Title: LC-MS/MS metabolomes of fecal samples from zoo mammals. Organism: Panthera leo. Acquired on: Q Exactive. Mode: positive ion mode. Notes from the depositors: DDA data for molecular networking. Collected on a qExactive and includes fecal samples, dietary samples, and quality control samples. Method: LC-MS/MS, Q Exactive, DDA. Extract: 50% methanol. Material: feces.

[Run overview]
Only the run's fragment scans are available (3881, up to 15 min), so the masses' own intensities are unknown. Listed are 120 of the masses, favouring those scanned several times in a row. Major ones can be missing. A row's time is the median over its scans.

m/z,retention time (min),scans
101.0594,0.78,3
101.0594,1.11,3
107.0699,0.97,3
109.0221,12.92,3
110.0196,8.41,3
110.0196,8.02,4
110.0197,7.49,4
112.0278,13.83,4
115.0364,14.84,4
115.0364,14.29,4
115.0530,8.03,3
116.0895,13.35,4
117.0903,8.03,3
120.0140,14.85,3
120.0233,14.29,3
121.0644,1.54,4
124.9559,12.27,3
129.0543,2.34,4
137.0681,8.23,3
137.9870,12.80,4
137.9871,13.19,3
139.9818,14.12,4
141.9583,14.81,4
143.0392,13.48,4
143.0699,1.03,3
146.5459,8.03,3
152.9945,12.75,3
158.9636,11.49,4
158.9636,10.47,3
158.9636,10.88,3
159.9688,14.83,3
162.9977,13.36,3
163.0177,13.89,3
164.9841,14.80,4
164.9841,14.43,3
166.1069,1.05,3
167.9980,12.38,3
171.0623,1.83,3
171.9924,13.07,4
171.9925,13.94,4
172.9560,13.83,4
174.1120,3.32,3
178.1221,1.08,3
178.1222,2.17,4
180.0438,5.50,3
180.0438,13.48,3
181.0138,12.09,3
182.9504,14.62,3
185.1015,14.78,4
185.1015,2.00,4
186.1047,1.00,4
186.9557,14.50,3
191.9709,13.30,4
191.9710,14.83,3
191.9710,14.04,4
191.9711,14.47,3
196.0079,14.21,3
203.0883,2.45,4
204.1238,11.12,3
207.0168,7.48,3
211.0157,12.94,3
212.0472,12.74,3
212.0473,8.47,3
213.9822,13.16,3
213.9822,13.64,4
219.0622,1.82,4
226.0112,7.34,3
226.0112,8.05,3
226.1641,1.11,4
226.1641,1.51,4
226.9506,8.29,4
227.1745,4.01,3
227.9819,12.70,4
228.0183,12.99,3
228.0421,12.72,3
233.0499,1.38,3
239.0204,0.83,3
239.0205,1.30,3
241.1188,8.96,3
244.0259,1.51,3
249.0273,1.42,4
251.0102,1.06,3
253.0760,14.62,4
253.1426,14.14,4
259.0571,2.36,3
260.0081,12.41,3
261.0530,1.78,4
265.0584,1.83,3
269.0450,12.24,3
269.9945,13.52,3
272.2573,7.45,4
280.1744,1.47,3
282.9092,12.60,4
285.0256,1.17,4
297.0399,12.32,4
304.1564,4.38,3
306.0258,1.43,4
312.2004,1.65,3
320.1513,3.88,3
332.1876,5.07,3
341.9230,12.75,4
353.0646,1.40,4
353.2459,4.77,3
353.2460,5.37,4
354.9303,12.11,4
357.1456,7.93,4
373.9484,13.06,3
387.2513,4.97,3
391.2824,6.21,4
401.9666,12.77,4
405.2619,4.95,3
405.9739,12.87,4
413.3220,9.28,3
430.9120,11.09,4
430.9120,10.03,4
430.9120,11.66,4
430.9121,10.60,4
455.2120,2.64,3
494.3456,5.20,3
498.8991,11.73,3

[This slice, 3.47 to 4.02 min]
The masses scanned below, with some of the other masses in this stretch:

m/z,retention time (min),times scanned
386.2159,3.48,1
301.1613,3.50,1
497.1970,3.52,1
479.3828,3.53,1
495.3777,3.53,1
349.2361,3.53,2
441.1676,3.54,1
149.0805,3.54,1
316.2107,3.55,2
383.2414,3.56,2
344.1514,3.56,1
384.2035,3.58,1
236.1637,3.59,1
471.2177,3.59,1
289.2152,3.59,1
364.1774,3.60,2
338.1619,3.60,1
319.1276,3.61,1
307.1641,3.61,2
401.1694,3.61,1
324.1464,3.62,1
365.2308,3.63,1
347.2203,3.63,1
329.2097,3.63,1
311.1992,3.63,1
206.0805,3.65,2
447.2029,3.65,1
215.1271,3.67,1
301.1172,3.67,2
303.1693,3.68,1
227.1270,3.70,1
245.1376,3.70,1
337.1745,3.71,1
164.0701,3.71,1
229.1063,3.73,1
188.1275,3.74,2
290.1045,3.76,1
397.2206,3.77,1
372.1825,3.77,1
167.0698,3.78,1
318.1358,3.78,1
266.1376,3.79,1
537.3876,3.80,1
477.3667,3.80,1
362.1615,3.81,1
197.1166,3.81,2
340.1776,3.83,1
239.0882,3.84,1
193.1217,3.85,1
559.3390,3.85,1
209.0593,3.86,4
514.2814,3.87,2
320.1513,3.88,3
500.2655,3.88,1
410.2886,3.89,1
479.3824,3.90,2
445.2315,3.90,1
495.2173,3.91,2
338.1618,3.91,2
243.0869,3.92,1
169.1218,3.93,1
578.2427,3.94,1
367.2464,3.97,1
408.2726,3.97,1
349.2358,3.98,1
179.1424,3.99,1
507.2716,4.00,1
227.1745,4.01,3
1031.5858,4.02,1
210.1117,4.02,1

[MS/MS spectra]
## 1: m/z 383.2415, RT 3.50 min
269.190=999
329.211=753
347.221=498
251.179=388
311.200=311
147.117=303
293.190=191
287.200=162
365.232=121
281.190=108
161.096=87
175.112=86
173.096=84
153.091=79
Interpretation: Composition C21H35O6+; not identified further.
Peak formulas, by exact mass:
- m/z 365.232 C21H33O5+ (H2O lost)
- m/z 347.221 C21H31O4+ (2 H2O lost)
- m/z 329.211 C21H29O3+ (3 H2O lost)
- m/z 311.200 C21H27O2+
- m/z 293.190 C21H25O+
- m/z 287.200 C19H27O2+
- m/z 281.190 C20H25O+
- m/z 269.190 C19H25O+
- m/z 251.179 C19H23+
- m/z 175.112 C12H15O+
- m/z 173.096 C12H13O+
- m/z 161.096 C11H13O+
- m/z 153.091 C9H13O2+
- m/z 147.117 C11H15+

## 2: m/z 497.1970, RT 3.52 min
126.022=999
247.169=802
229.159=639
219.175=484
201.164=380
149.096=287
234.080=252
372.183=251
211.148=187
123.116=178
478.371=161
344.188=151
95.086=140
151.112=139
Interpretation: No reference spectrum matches. No formula scored well. By mass alone: 151.112 C10H15O+, 149.096 C10H13O+, 123.116 C9H15+, 95.086 C7H11+.

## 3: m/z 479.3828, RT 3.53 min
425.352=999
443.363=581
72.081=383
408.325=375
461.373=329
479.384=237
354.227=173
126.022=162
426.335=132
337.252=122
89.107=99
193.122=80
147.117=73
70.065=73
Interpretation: [M+H]+ of C28H50N2O4. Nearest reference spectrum Putrescine-CA, CC(CCC(=O)NCCCCN)C1CCC2C3C(O)CC4CC(O)CCC4(C)C3CC(O)C12C; the fit is partial, so an isomer is as likely.
Peak formulas, by exact mass:
- m/z 479.384 C28H51N2O4+ precursor
- m/z 461.373 C28H49N2O3+ (H2O lost)
- m/z 443.363 C28H47N2O2+ (2 H2O lost)
- m/z 426.335 C28H44NO2+ (2 H2O + NH3 lost)
- m/z 425.352 C28H45N2O+ (3 H2O lost)
- m/z 408.325 C28H42NO+
- m/z 147.117 C11H15+
- m/z 89.107 C4H13N2+
- m/z 72.081 C4H10N+

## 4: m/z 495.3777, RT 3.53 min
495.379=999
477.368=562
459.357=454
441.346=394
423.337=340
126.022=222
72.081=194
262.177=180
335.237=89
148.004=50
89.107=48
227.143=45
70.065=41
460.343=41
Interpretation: Ion C28H51N2O5+, likely [M+H]+ of C28H50N2O5; structure open. Class: Steroids and steroid derivatives.
Ranked candidates for C28H50N2O5 [M+H]+:
- CC(CCC(=O)NCCCCN)C1CCC2C3C(O)C(O)C4CC(O)CCC4(C)C3CC(O)C12C (in silico) 7%
- CC(CCC(=O)NCCCCN)C1CCC2C3C(O)CC4CC(O)CC(O)C4(C)C3CC(O)C12C (in silico) 5%
- CC(CCC(=O)NCCCCN)C1CCC2C3C(O)CC4CC(O)C(O)CC4(C)C3CC(O)C12C (in silico) 3%
- other 85%
Peak formulas, by exact mass:
- m/z 495.379 C28H51N2O5+ precursor
- m/z 477.368 C28H49N2O4+ (H2O lost)
- m/z 459.357 C28H47N2O3+ (2 H2O lost)
- m/z 441.346 C28H45N2O2+ (3 H2O lost)
- m/z 423.337 C28H43N2O+
- m/z 227.143 C16H19O+
- m/z 89.107 C4H13N2+
- m/z 72.081 C4H10N+
- m/z 70.065 C4H8N+

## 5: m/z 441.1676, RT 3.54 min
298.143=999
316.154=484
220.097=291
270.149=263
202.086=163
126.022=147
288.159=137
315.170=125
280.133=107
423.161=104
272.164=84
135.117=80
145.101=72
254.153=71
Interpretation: Tentative composition C20H29N2O7S+.
Peak formulas, by exact mass:
- m/z 316.154 C18H22NO4+ (C2H7NO3S lost)
- m/z 315.170 C18H23N2O3+ (C2H6O4S lost)
- m/z 298.143 C18H20NO3+
- m/z 288.159 C17H22NO3+ (C3H7NO4S lost)
- m/z 280.133 C18H18NO2+
- m/z 272.164 C17H22NO2+ (C3H7NO5S lost)
- m/z 270.149 C17H20NO2+ (C3H9NO5S lost)
- m/z 254.153 C17H20NO+ (C3H9NO6S lost)
- m/z 220.097 C12H14NO3+
- m/z 202.086 C12H12NO2+
- m/z 145.101 C11H13+
- m/z 135.117 C10H15+
- m/z 126.022 C2H8NO3S+

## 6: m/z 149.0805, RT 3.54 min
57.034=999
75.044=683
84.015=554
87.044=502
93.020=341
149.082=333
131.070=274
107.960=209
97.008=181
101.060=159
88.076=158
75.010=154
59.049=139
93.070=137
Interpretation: Composition C6H13O4+; not identified further.
Peak formulas, by exact mass:
- m/z 149.082 C6H13O4+ precursor
- m/z 131.070 C6H11O3+ (H2O lost)
- m/z 101.060 C5H9O2+ (CH4O2 lost)
- m/z 87.044 C4H7O2+ (C2H6O2 lost)
- m/z 75.044 C3H7O2+ (C3H6O2 lost)
- m/z 59.049 C3H7O+ (C3H6O3 lost)
- m/z 57.034 C3H5O+ (C3H8O3 lost)

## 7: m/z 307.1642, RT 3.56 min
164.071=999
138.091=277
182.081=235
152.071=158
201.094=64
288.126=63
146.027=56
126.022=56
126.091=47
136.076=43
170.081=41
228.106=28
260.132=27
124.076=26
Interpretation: Composition C16H23N2O4+; not identified further.
Peak formulas, by exact mass:
- m/z 182.081 C9H12NO3+ (C7H11NO lost)
- m/z 170.081 C8H12NO3+ (C8H11NO lost)
- m/z 164.071 C9H10NO2+ (C7H13NO2 lost)
- m/z 152.071 C8H10NO2+ (C8H13NO2 lost)
- m/z 138.091 C8H12NO+ (C8H11NO3 lost)
- m/z 136.076 C8H10NO+ (C8H13NO3 lost)
- m/z 126.091 C7H12NO+ (C9H11NO3 lost)

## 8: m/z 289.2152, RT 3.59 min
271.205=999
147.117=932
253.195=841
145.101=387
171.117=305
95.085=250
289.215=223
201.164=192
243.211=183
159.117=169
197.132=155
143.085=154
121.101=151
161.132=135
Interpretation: Composition C19H29O2+; not identified further. Class: Steroids and steroid derivatives.
Peak formulas, by exact mass:
- m/z 289.215 C19H29O2+ precursor
- m/z 271.205 C19H27O+ (H2O lost)
- m/z 253.195 C19H25+ (2 H2O lost)
- m/z 243.211 C18H27+ (CH2O2 lost)
- m/z 201.164 C15H21+ (C4H8O2 lost)
- m/z 171.117 C13H15+ (C6H14O2 lost)
- m/z 161.132 C12H17+ (C7H12O2 lost)
- m/z 159.117 C12H15+ (C7H14O2 lost)
- m/z 147.117 C11H15+ (C8H14O2 lost)
- m/z 145.101 C11H13+ (C8H16O2 lost)
- m/z 143.085 C11H11+ (C8H18O2 lost)
- m/z 121.101 C9H13+ (C10H16O2 lost)
- m/z 95.085 C7H11+ (C12H18O2 lost)

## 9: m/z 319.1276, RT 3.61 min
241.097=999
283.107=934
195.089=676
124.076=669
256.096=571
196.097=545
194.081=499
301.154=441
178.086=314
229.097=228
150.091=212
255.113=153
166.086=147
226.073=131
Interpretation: Ion C16H19N2O5+, likely [M+H]+ of C16H18N2O5; structure open.
Ranked candidates for C16H18N2O5 [M+H]+:
- C=CC1=C(C)C(=O)NC1(O)C=C1NC(=O)C(CCC(=O)O)=C1C 14%
- C=CC1=C(C)C(O)(C=C2NC(=O)C(CCC(=O)O)=C2C)NC1=O 4%
- C=CC1=C(C)C(=O)NC1=CC1(O)NC(=O)C(CCC(=O)O)=C1C 4%
- other 78%
Peak formulas, by exact mass:
- m/z 283.107 C16H15N2O3+ (2 H2O lost)
- m/z 256.096 C15H14NO3+ (CH5NO2 lost)
- m/z 255.113 C15H15N2O2+ (CH2O2 + H2O lost)
- m/z 241.097 C14H13N2O2+ (C2H6O3 lost)
- m/z 229.097 C13H13N2O2+ (C3H6O3 lost)
- m/z 226.073 C13H10N2O2+•
- m/z 196.097 C10H14NO3+ (C6H5NO2 lost)
- m/z 195.089 C10H13NO3+•
- m/z 194.081 C10H12NO3+ (C6H7NO2 lost)
- m/z 178.086 C10H12NO2+ (C6H7NO3 lost)
- m/z 166.086 C9H12NO2+ (C7H7NO3 lost)
- m/z 150.091 C9H12NO+ (C7H7NO4 lost)
- m/z 124.076 C7H10NO+ (C9H9NO4 lost)

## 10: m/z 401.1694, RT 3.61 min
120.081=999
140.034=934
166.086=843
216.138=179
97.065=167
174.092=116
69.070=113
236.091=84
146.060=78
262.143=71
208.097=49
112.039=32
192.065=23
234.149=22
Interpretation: Tentative composition C21H25N2O6+. Class: Carboxylic acids and derivatives.
Peak formulas, by exact mass:
- m/z 262.143 C15H20NO3+ (C6H5NO3 lost)
- m/z 236.091 C12H14NO4+ (C9H11NO2 lost)
- m/z 216.138 C14H18NO+ (C7H7NO5 lost)
- m/z 208.097 C11H14NO3+ (C10H11NO3 lost)
- m/z 174.092 C11H12NO+
- m/z 166.086 C9H12NO2+
- m/z 146.060 C9H8NO+
- m/z 140.034 C6H6NO3+
- m/z 120.081 C8H10N+
- m/z 97.065 C6H9O+
- m/z 69.070 C5H9+

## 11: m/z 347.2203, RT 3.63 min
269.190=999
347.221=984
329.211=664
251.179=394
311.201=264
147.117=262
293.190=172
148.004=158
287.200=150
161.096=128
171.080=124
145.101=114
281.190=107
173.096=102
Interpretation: Composition C21H31O4+; not identified further. Class: Steroids and steroid derivatives.
Peak formulas, by exact mass:
- m/z 347.221 C21H31O4+ precursor
- m/z 329.211 C21H29O3+ (H2O lost)
- m/z 311.201 C21H27O2+ (2 H2O lost)
- m/z 293.190 C21H25O+ (3 H2O lost)
- m/z 287.200 C19H27O2+ (C2H4O2 lost)
- m/z 281.190 C20H25O+
- m/z 269.190 C19H25O+ (C2H6O3 lost)
- m/z 251.179 C19H23+
- m/z 173.096 C12H13O+ (C9H18O3 lost)
- m/z 171.080 C12H11O+ (C9H20O3 lost)
- m/z 161.096 C11H13O+ (C10H18O3 lost)
- m/z 147.117 C11H15+
- m/z 145.101 C11H13+

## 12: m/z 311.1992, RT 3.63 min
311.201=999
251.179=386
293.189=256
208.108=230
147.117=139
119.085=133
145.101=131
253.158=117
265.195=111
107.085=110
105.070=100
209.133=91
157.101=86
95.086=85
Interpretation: Composition C21H27O2+; not identified further.
Peak formulas, by exact mass:
- m/z 311.201 C21H27O2+ precursor
- m/z 293.189 C21H25O+ (H2O lost)
- m/z 265.195 C20H25+ (CH2O2 lost)
- m/z 253.158 C18H21O+ (C3H6O lost)
- m/z 251.179 C19H23+ (C2H4O2 lost)
- m/z 209.133 C16H17+ (C5H10O2 lost)
- m/z 157.101 C12H13+ (C9H14O2 lost)
- m/z 147.117 C11H15+ (C10H12O2 lost)
- m/z 145.101 C11H13+ (C10H14O2 lost)
- m/z 119.085 C9H11+ (C12H16O2 lost)
- m/z 107.085 C8H11+
- m/z 105.070 C8H9+
- m/z 95.086 C7H11+

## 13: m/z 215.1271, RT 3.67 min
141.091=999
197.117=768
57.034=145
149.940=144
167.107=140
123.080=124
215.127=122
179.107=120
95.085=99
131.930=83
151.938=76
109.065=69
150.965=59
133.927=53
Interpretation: Ion C11H19O4+, likely [M+H]+ of C11H18O4; structure open.
Peak formulas, by exact mass:
- m/z 215.127 C11H19O4+ precursor
- m/z 197.117 C11H17O3+ (H2O lost)
- m/z 179.107 C11H15O2+ (2 H2O lost)
- m/z 167.107 C10H15O2+ (CH4O2 lost)
- m/z 141.091 C8H13O2+ (C3H6O2 lost)
- m/z 123.080 C8H11O+ (C3H8O3 lost)
- m/z 109.065 C7H9O+ (C4H10O3 lost)
- m/z 95.085 C7H11+ (C4H8O4 lost)
- m/z 57.034 C3H5O+ (C8H14O3 lost)

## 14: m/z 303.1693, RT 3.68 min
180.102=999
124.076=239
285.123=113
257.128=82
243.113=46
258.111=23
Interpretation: Tentative composition C17H23N2O3+.
Peak formulas, by exact mass:
- m/z 257.128 C15H17N2O2+ (C2H6O lost)
- m/z 243.113 C14H15N2O2+ (C3H8O lost)
- m/z 180.102 C10H14NO2+ (C7H9NO lost)
- m/z 124.076 C7H10NO+ (C10H13NO2 lost)

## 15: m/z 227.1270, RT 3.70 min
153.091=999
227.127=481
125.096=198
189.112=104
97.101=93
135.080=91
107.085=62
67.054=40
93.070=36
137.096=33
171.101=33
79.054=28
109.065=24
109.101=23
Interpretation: Composition C12H19O4+; not identified further.
Peak formulas, by exact mass:
- m/z 227.127 C12H19O4+ precursor
- m/z 189.112 C9H17O4+ (C3H2 lost)
- m/z 153.091 C9H13O2+ (C3H6O2 lost)
- m/z 135.080 C9H11O+ (C3H8O3 lost)
- m/z 125.096 C8H13O+ (C4H6O3 lost)
- m/z 107.085 C8H11+ (C4H8O4 lost)
- m/z 97.101 C7H13+ (C5H6O4 lost)
- m/z 67.054 C5H7+ (C7H12O4 lost)

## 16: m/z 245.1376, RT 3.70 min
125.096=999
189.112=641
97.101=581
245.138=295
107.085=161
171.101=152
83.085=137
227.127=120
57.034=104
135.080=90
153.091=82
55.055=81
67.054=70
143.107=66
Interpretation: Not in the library, but it fragments like Diethyl 2-methyl-3-oxosuccinate (CCOC(=O)C(=O)C(C)C(=O)OCC) offset by +42.0470 = +C3H6. So [M+H]+ of C12H20O5. Treat the relationship as a lead only.
Peak formulas, by exact mass:
- m/z 245.138 C12H21O5+ precursor
- m/z 189.112 C9H17O4+ (C3H4O lost)
- m/z 171.101 C9H15O3+ (C3H6O2 lost)
- m/z 153.091 C9H13O2+ (C3H8O3 lost)
- m/z 135.080 C9H11O+
- m/z 125.096 C8H13O+ (C4H8O4 lost)
- m/z 107.085 C8H11+ (C4H10O5 lost)
- m/z 97.101 C7H13+ (C5H8O5 lost)
- m/z 83.085 C6H11+ (C6H10O5 lost)
- m/z 67.054 C5H7+ (C7H14O5 lost)
- m/z 57.034 C3H5O+ (C9H16O4 lost)
- m/z 55.055 C4H7+ (C8H14O5 lost)

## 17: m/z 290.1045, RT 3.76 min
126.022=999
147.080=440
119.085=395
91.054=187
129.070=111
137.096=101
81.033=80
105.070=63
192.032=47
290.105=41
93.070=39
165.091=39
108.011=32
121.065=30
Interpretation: A weak lead: FA 10:3;O amide of taurine, C12H19NO5S, [M+H]+.
Peak formulas, by exact mass:
- m/z 290.105 C12H20NO5S+ precursor
- m/z 192.032 C6H10NO4S+ (C6H10O lost)
- m/z 147.080 C10H11O+
- m/z 137.096 C9H13O+ (C3H7NO4S lost)
- m/z 129.070 C10H9+
- m/z 126.022 C2H8NO3S+ (C10H12O2 lost)
- m/z 119.085 C9H11+ (C3H9NO5S lost)
- m/z 105.070 C8H9+ (C4H11NO5S lost)
- m/z 91.054 C7H7+ (C5H13NO5S lost)
- m/z 81.033 C5H5O+

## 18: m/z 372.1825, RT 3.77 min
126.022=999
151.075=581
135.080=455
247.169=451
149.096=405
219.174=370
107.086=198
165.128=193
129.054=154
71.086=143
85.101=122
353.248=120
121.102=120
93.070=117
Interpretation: Ion C18H30NO5S+, likely [M+H]+ of C18H29NO5S; structure open.
Peak formulas, by exact mass:
- m/z 247.169 C16H23O2+ (C2H7NO3S lost)
- m/z 219.174 C15H23O+ (C3H7NO4S lost)
- m/z 165.128 C11H17O+
- m/z 151.075 C9H11O2+
- m/z 149.096 C10H13O+
- m/z 135.080 C9H11O+
- m/z 129.054 C6H9O3+
- m/z 126.022 C2H8NO3S+
- m/z 121.102 C9H13+
- m/z 107.086 C8H11+
- m/z 93.070 C7H9+
- m/z 85.101 C6H13+
- m/z 71.086 C5H11+

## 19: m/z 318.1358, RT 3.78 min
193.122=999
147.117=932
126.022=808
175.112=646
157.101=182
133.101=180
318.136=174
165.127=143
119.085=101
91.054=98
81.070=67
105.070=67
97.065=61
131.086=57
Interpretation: A weak lead: FA 12:3;O amide of taurine, C14H23NO5S, [M+H]+.
Peak formulas, by exact mass:
- m/z 318.136 C14H24NO5S+ precursor
- m/z 193.122 C12H17O2+ (C2H7NO3S lost)
- m/z 175.112 C12H15O+
- m/z 165.127 C11H17O+ (C3H7NO4S lost)
- m/z 157.101 C12H13+
- m/z 147.117 C11H15+ (C3H9NO5S lost)
- m/z 133.101 C10H13+ (C4H11NO5S lost)
- m/z 131.086 C10H11+
- m/z 126.022 C2H8NO3S+ (C12H16O2 lost)
- m/z 119.085 C9H11+ (C5H13NO5S lost)
- m/z 105.070 C8H9+
- m/z 97.065 C6H9O+
- m/z 91.054 C7H7+
- m/z 81.070 C6H9+

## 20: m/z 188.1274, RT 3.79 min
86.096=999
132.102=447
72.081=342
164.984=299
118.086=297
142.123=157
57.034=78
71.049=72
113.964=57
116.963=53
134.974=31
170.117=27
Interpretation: Ion C9H18NO3+, likely [M+H]+ of C9H17NO3; structure open. Class: Carboxylic acids and derivatives.
Peak formulas, by exact mass:
- m/z 142.123 C8H16NO+ (CH2O2 lost)
- m/z 132.102 C6H14NO2+ (C3H4O lost)
- m/z 118.086 C5H12NO2+ (C4H6O lost)
- m/z 86.096 C5H12N+ (C4H6O3 lost)
- m/z 72.081 C4H10N+ (C5H8O3 lost)
- m/z 71.049 C4H7O+ (C5H11NO2 lost)
- m/z 57.034 C3H5O+ (C6H13NO2 lost)

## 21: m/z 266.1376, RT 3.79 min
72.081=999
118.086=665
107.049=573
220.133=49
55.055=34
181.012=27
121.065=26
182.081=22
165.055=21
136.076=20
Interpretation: Composition C14H20NO4+; not identified further. Class: Carboxylic acids and derivatives.
Peak formulas, by exact mass:
- m/z 220.133 C13H18NO2+ (CH2O2 lost)
- m/z 118.086 C5H12NO2+ (C9H8O2 lost)
- m/z 107.049 C7H7O+ (C7H13NO3 lost)
- m/z 72.081 C4H10N+ (C10H10O4 lost)

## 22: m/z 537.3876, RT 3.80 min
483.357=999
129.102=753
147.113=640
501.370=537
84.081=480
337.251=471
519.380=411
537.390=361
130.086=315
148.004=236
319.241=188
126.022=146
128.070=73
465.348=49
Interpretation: Level 3: C30H52N2O6 | [M+H]+ | Lys-CA or isomer | CC(CCC(=O)NC(CCCCN)C(=O)O)C1CCC2C3C(O)CC4CC(O)CCC4(C)C3CC(O)C12C Alternative with the same formula: Lys-bMCA (CC(CCC(=O)NC(CCCCN)C(=O)O)C1CCC2C3C(O)C(O)C4CC(O)CCC4(C)C3CCC12C).
Peak formulas, by exact mass:
- m/z 537.390 C30H53N2O6+ precursor
- m/z 519.380 C30H51N2O5+ (H2O lost)
- m/z 501.370 C30H49N2O4+ (2 H2O lost)
- m/z 483.357 C30H47N2O3+ (3 H2O lost)
- m/z 465.348 C30H45N2O2+
- m/z 147.113 C6H15N2O2+
- m/z 130.086 C6H12NO2+
- m/z 129.102 C6H13N2O+
- m/z 128.070 C6H10NO2+
- m/z 84.081 C5H10N+

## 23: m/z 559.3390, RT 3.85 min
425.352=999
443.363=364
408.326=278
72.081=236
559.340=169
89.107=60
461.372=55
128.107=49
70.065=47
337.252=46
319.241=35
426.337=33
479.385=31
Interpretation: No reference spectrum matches. No formula scored well. By mass alone: 89.107 C4H13N2+, 72.081 C4H10N+.

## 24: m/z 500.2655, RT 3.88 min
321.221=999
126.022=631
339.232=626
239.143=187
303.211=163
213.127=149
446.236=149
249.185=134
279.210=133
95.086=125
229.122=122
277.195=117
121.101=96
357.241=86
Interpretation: Ion C25H42NO7S+, likely [M+H]+ of C25H41NO7S; structure open. Class: Steroids and steroid derivatives.
Ranked candidates for C25H41NO7S [M+H]+:
- CC(CC(=O)NCCS(=O)(=O)O)C1CCC2C3C(=O)CC4CC(O)CCC4(C)C3CC(O)C12C (in silico) 19%
- other 81%
Peak formulas, by exact mass:
- m/z 446.236 C25H36NO4S+ (3 H2O lost)
- m/z 339.232 C23H31O2+
- m/z 321.221 C23H29O+
- m/z 303.211 C23H27+
- m/z 249.185 C16H25O2+
- m/z 239.143 C17H19O+
- m/z 229.122 C15H17O2+
- m/z 213.127 C15H17O+
- m/z 126.022 C2H8NO3S+
- m/z 121.101 C9H13+
- m/z 95.086 C7H11+

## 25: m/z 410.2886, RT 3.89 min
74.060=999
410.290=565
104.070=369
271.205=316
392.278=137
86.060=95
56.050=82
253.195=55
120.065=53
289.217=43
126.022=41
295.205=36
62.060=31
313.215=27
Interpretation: Tentative composition C23H40NO5+.
Ranked candidates for C23H41NO6 [M+H-H2O]+:
- Prostaglandin F2.alpha. serinol amide, CCCCCC(O)C=CC1C(O)CC(O)C1CC=CCCCC(=O)NC(CO)CO 13%
- other 87%
Peak formulas, by exact mass:
- m/z 410.290 C23H40NO5+ precursor
- m/z 392.278 C23H38NO4+ (H2O lost)
- m/z 289.217 C19H29O2+ (C4H11NO3 lost)
- m/z 120.065 C4H10NO3+
- m/z 104.070 C4H10NO2+
- m/z 86.060 C4H8NO+
- m/z 74.060 C3H8NO+
- m/z 56.050 C3H6N+

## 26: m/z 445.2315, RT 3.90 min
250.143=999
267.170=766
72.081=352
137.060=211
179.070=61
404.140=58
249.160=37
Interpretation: [M+H]+ of C24H32N2O6; best candidate, uncertain: JBIR-94, COc1cc(CCC(=O)NCCCCNC(=O)CCc2ccc(O)c(OC)c2)ccc1O. Class: Phenols.
Ranked candidates for C24H32N2O6 [M+H]+:
- JBIR-94, COc1cc(CCC(=O)NCCCCNC(=O)CCc2ccc(O)c(OC)c2)ccc1O 69%
- other 31%
Peak formulas, by exact mass:
- m/z 267.170 C14H23N2O3+ (C10H10O3 lost)
- m/z 250.143 C14H20NO3+ (C10H13NO3 lost)
- m/z 179.070 C10H11O3+
- m/z 137.060 C8H9O2+
- m/z 72.081 C4H10N+

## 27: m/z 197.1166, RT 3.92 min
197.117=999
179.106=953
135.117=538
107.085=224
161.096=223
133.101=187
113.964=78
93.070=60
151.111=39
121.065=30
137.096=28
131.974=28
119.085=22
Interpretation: Level 2: Loliolide | C11H16O3 | [M+H]+ | C1C(O)CC(C)(C)C2=CC(=O)OC12C. Class: Organoheterocyclic compounds > Benzofurans.
Peak formulas, by exact mass:
- m/z 197.117 C11H17O3+ precursor
- m/z 179.106 C11H15O2+ (H2O lost)
- m/z 161.096 C11H13O+ (2 H2O lost)
- m/z 151.111 C10H15O+ (CH2O2 lost)
- m/z 137.096 C9H13O+ (C2H4O2 lost)
- m/z 135.117 C10H15+ (CH2O3 lost)
- m/z 133.101 C10H13+ (CH2O2 + H2O lost)
- m/z 121.065 C8H9O+ (C3H8O2 lost)
- m/z 119.085 C9H11+ (C2H6O3 lost)
- m/z 107.085 C8H11+ (C3H6O3 lost)
- m/z 93.070 C7H9+ (C4H8O3 lost)

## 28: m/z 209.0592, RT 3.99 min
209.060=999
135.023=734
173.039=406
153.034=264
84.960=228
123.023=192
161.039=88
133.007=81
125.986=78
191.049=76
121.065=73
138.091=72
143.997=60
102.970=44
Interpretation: Composition C14H9O2+; not identified further. May be an in-source fragment.

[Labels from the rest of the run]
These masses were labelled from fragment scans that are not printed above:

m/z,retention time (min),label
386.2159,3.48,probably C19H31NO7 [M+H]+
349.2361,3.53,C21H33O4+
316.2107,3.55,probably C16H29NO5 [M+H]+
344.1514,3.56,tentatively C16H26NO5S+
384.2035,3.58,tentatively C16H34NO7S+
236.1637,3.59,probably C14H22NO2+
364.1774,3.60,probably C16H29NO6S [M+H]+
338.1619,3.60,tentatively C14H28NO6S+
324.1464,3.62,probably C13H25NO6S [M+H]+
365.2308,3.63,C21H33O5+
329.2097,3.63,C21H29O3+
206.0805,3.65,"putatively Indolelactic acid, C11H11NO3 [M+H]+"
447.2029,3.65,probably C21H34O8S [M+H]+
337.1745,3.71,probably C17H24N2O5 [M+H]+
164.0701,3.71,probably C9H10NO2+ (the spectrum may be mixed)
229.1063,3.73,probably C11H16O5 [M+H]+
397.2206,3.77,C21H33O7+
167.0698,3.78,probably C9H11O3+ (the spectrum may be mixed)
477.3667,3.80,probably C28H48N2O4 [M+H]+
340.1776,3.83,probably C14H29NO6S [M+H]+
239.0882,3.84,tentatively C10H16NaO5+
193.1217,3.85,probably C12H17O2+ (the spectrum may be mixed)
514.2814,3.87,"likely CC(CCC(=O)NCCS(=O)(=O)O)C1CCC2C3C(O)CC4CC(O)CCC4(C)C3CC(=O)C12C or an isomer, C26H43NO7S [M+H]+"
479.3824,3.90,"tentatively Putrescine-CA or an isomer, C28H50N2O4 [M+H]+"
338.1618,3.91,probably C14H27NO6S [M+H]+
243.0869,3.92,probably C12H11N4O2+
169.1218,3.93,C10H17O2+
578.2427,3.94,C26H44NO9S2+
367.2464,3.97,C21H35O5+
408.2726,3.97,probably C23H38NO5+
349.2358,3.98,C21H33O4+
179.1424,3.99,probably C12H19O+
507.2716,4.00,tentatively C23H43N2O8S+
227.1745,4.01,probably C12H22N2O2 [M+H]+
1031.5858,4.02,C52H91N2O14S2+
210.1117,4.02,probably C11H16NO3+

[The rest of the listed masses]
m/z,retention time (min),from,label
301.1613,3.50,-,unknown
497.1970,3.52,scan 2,unknown
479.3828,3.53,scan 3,"tentatively Putrescine-CA or an isomer, C28H50N2O4 [M+H]+"
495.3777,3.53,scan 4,probably C28H50N2O5 [M+H]+
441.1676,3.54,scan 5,tentatively C20H29N2O7S+
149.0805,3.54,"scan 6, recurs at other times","C6H13O4+ (perhaps background, or a peak's tail)"
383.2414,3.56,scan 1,C21H35O6+
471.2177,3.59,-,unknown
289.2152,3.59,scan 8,C19H29O2+
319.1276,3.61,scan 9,probably C16H18N2O5 [M+H]+
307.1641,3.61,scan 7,C16H23N2O4+
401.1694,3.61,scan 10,tentatively C21H25N2O6+
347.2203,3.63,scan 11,C21H31O4+
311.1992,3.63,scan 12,C21H27O2+
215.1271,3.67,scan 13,probably C11H18O4 [M+H]+
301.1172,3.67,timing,probably [M+H-H2O]+ of the molecule that gives 319.1276 (C16H18N2O5)
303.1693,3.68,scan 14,tentatively C17H23N2O3+
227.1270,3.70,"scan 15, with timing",probably [M+H-H2O]+ of the molecule that gives 245.1376 (C12H20O5)
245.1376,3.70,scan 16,probably C12H20O5 [M+H]+
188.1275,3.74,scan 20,probably C9H17NO3 [M+H]+
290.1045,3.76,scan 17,"tentatively FA 10:3;O amide of taurine, C12H19NO5S [M+H]+"
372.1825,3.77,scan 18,probably C18H29NO5S [M+H]+
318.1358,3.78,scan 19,"tentatively FA 12:3;O amide of taurine, C14H23NO5S [M+H]+"
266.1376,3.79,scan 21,C14H20NO4+
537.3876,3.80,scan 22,"tentatively Lys-CA or an isomer, C30H52N2O6 [M+H]+"
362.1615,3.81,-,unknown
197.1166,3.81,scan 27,"putatively Loliolide, C11H16O3 [M+H]+"
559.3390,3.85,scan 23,unknown
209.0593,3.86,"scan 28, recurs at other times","probably C14H9O2+ (perhaps background, or a peak's tail)"
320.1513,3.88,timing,probably [M+H-H2O]+ of the molecule that gives 338.1618 (C14H27NO6S)
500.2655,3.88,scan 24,probably C25H41NO7S [M+H]+
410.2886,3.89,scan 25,tentatively C23H40NO5+
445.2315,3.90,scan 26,"tentatively JBIR-94, C24H32N2O6 [M+H]+"
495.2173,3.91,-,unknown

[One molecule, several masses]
- At 3.61 min, 2 masses probably come from one molecule, C16H18N2O5: 319.1276 [M+H]+ and 301.1172 [M+H-H2O]+.
- At 3.70 min, 2 masses probably come from one molecule, C12H20O5: 245.1376 [M+H]+ and 227.1270 [M+H-H2O]+.
- At 3.91 min, 2 masses probably come from one molecule, C14H27NO6S: 338.1618 [M+H]+ and 320.1513 [M+H-H2O]+.